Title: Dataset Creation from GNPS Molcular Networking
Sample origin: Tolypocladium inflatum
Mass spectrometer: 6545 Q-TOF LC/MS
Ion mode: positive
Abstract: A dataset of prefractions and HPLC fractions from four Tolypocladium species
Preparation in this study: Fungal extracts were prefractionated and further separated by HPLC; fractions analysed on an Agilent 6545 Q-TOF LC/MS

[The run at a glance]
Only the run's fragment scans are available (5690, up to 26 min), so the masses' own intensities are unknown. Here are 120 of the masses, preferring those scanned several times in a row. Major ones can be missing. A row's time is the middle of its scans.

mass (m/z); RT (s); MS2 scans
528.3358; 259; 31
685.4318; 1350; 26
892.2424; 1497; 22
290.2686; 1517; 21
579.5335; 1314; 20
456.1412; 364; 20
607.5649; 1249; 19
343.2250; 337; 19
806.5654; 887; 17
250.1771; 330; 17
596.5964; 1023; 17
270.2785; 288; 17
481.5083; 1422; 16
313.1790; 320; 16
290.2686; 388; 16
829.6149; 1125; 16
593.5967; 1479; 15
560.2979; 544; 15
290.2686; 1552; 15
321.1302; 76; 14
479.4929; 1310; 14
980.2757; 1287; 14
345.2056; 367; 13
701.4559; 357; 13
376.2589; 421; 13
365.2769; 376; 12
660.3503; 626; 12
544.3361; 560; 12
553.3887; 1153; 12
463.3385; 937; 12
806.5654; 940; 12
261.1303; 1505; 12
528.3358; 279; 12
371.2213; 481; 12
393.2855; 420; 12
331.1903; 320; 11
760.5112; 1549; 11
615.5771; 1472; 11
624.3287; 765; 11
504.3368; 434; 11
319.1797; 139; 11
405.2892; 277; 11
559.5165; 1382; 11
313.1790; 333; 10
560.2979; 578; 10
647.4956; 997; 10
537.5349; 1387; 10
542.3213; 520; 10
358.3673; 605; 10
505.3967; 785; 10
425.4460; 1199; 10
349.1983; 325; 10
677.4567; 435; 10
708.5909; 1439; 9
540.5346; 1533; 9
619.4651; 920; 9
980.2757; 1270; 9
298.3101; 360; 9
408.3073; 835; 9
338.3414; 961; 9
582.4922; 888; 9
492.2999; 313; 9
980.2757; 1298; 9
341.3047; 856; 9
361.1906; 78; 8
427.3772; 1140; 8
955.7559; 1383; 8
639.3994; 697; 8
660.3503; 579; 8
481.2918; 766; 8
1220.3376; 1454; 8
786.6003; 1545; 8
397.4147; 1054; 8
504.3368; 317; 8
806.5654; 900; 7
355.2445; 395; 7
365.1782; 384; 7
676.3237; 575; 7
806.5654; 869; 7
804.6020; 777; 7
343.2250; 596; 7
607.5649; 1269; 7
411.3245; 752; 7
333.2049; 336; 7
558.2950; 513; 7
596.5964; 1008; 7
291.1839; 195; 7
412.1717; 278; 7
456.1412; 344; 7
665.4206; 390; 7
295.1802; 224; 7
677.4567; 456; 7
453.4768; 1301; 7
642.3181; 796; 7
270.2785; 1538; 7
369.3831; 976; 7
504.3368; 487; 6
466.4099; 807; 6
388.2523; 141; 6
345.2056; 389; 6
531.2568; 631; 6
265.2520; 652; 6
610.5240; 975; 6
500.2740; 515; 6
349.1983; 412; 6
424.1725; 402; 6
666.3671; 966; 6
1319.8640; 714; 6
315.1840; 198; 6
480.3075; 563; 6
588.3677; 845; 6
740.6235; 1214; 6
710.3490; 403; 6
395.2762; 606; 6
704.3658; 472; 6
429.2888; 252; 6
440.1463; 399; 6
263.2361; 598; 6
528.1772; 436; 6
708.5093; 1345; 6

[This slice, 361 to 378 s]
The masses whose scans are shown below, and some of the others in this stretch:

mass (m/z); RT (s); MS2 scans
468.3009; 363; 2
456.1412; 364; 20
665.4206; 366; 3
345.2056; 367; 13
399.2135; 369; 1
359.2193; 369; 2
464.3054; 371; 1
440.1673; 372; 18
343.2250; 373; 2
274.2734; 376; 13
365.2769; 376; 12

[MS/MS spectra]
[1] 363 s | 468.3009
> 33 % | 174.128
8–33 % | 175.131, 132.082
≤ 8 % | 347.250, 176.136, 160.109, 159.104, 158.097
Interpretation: Low-mass fragments fit 174.128 C12H16N+, 132.082 C9H10N+. Formula: undetermined. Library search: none.

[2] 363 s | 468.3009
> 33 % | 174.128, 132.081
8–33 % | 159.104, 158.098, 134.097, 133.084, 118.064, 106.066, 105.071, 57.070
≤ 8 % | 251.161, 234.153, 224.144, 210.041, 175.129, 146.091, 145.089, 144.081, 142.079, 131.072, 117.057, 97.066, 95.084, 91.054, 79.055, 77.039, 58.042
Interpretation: Low-mass fragments fit 174.128 C12H16N+, 134.097 C9H12N+, 132.081 C9H10N+, 106.066 C7H8N+, 57.070 C4H9+. Formula: undetermined. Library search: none.

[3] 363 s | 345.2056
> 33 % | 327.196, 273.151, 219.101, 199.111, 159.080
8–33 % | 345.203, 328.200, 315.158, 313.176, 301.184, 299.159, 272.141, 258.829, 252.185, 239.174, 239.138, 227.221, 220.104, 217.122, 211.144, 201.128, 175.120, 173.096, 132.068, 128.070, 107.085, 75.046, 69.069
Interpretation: Losses from the precursor: H2O to 327.196. Assigned product ions: 327.196 C21H27O3+, 159.080 C11H11O+. The ion is C21H29O4+.

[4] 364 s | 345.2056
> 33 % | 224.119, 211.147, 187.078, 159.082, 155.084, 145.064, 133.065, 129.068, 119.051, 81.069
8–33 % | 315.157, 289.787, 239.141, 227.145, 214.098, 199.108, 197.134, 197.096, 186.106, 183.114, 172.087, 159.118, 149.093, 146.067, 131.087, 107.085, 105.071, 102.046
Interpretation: Assigned ions: 159.082 C11H11O+, 133.065 C9H9O+. The ion is C21H29O4+.

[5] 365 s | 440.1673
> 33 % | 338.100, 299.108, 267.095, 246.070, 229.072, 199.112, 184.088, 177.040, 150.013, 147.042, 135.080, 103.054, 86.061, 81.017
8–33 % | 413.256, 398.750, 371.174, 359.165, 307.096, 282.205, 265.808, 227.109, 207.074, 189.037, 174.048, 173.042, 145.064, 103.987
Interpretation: Low-mass fragments fit 86.061 C4H8NO+. Formula: undetermined. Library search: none.

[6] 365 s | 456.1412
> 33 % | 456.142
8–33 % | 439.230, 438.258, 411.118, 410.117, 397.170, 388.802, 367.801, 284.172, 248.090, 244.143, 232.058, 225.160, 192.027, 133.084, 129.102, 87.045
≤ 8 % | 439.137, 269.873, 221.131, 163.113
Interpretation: Low-mass fragments fit 163.113 C11H15O+, 87.045 C4H7O2+. Formula: undetermined. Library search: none.

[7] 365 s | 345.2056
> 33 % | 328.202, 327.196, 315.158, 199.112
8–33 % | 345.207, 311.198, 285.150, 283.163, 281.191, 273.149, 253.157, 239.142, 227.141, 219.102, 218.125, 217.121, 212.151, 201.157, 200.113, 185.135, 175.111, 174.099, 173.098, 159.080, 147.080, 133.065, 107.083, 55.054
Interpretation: Losses from the precursor: H2O to 327.196, CH2O2 + H2O to 281.191. Peaks explained: 327.196 C21H27O3+, 285.150 C18H21O3+, 273.149 C17H21O3+, 199.112 C14H15O+, 133.065 C9H9O+, 55.054 C4H7+. The ion is C21H29O4+.

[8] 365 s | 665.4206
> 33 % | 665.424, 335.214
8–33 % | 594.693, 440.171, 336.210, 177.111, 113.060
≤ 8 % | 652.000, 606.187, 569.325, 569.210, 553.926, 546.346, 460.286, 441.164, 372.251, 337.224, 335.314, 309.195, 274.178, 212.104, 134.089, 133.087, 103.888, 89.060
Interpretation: Low-mass fragments fit 113.060 C6H9O2+, 89.060 C4H9O2+. Formula: undetermined. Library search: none.

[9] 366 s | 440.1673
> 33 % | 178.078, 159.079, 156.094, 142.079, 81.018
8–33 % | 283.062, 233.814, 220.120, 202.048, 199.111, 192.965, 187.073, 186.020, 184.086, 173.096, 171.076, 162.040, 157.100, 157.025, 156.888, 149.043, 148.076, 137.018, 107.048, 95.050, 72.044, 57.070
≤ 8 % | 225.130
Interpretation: Tentative composition C22H27NNaO7+. A better scan would help confirm this. (p = 0.68)

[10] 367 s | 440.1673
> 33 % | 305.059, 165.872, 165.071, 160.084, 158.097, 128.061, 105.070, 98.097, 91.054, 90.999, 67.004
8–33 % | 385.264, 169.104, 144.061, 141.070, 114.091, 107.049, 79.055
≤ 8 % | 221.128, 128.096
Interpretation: Tentative composition C22H27NNaO7+. A better scan would help confirm this. (p = 0.74)

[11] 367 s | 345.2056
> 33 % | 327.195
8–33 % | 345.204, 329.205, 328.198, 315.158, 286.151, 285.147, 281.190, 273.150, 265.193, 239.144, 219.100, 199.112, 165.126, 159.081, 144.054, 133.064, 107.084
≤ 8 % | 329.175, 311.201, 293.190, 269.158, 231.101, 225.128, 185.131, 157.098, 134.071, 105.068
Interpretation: Losses from the precursor: CH2O2 + H2O to 281.190. Assigned ions: 327.195 C21H27O3+, 281.190 C20H25O+, 273.150 C17H21O3+, 199.112 C14H15O+. Likely formula C21H28O4 ([M+H]+, ion C21H29O4+). (p = 0.73).
Chance of each structure for C21H28O4 [M+H]+: 21-Deoxycortisone, CC(=O)C1(O)CCC2C3CCC4=CC(=O)CCC4(C)C3C(=O)CC21C, p=0.23; 21-hydroxypregn-4-ene-3,11,20-trione, CC12CCC(=O)C=C1CCC1C2C(=O)CC2(C)C(C(=O)CO)CCC12, p=0.21; not listed, p=0.56

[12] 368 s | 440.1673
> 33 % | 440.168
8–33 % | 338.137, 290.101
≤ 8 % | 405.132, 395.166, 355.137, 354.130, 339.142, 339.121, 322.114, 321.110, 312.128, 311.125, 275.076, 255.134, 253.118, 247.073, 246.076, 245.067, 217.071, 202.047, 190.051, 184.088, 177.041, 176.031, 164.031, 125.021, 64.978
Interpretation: Losses from the precursor: H2O + NH3 to 405.132, C5H7NO3 to 311.125. Tentative composition C22H27NNaO7+. A better scan would help confirm this. (p = 0.70)

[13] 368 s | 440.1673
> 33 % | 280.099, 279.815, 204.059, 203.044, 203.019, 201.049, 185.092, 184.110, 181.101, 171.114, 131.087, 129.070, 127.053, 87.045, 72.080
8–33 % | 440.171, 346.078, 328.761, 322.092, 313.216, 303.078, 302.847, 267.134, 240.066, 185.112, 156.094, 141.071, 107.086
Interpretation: Tentative composition C22H27NNaO7+. A better scan would help confirm this. (p = 0.74)

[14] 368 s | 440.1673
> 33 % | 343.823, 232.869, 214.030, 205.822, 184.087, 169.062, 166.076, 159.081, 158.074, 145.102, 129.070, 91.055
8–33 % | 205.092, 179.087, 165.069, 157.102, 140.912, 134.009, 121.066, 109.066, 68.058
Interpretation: Tentative composition C22H27NNaO7+. A better scan would help confirm this. (p = 0.74)

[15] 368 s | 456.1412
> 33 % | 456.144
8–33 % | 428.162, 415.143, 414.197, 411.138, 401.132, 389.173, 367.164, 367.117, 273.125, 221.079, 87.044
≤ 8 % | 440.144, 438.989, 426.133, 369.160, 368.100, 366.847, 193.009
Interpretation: Losses from the precursor: CH2O to 426.133. Low-mass fragments fit 87.044 C4H7O2+. Formula: undetermined. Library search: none.

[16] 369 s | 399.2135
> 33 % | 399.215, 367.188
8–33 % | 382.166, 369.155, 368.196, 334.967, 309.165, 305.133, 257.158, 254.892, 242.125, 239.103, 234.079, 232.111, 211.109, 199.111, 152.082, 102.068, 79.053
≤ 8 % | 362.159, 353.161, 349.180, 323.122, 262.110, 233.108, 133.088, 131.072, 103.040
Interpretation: Losses from the precursor: CH4O to 367.188. Low-mass fragments fit 152.082 C7H10N3O+. Formula: undetermined. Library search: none.

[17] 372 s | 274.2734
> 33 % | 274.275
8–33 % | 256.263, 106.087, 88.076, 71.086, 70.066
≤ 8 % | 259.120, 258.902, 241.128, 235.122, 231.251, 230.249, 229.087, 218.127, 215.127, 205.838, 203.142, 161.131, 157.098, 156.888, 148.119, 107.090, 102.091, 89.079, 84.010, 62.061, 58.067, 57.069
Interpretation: Losses from the precursor: H2O to 256.263. Peaks explained: 256.263 C16H34NO+, 106.087 C4H12NO2+. Tentatively Lauryldiethanolamine, CCCCCCCCCCCCN(CCO)CCO or a related isomer (C16H35NO2, [M+H]+). (p = 0.62)

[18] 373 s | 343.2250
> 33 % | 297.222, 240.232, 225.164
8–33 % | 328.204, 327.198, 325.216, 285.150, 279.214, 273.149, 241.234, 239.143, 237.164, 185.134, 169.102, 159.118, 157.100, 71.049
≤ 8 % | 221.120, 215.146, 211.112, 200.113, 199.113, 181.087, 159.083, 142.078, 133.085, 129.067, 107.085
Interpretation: Losses from the precursor: H2O to 325.216, CH2O2 to 297.222. Fragment formulas: 327.198 C21H27O3+, 297.222 C21H29O+, 225.164 C17H21+, 169.102 C13H13+. Tentative composition C22H31O3+. (p = 0.55)

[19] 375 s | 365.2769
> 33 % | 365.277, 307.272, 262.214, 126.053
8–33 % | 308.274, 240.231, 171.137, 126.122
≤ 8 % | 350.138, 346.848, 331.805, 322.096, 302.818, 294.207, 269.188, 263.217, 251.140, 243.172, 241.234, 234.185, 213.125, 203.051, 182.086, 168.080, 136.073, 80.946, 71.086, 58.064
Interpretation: Fragment formulas: 307.272 C17H36N2NaO+, 262.214 C15H29NNaO+, 136.073 C6H11NNaO+, 126.053 C4H9NNaO2+. Likely Lauramidopropyl betaine, CCCCCCCCCCCC(=O)NCCC[N+](C)(C)CC(=O)[O-] or a close isomer (C19H38N2O3, [M+Na]+). (p = 0.90) Class: Carboxylic acids and derivatives.

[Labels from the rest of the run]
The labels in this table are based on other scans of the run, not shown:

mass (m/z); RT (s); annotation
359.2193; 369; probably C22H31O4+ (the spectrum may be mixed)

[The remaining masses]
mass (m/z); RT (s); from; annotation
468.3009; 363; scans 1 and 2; unknown
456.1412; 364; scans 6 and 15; unknown
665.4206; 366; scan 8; unknown
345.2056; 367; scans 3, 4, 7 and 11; probably C21H28O4 [M+H]+
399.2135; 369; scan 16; unknown
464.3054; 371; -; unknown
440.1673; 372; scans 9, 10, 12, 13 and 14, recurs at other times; tentatively C22H27NNaO7+ (perhaps background, or a peak's tail)
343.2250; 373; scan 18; tentatively C22H31O3+
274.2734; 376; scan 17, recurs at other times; tentatively Lauryldiethanolamine or an isomer, C16H35NO2 [M+H]+, usually a lab contaminant (perhaps background, or a peak's tail)
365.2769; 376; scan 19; likely Lauramidopropyl betaine or an isomer, C19H38N2O3 [M+Na]+, usually a lab contaminant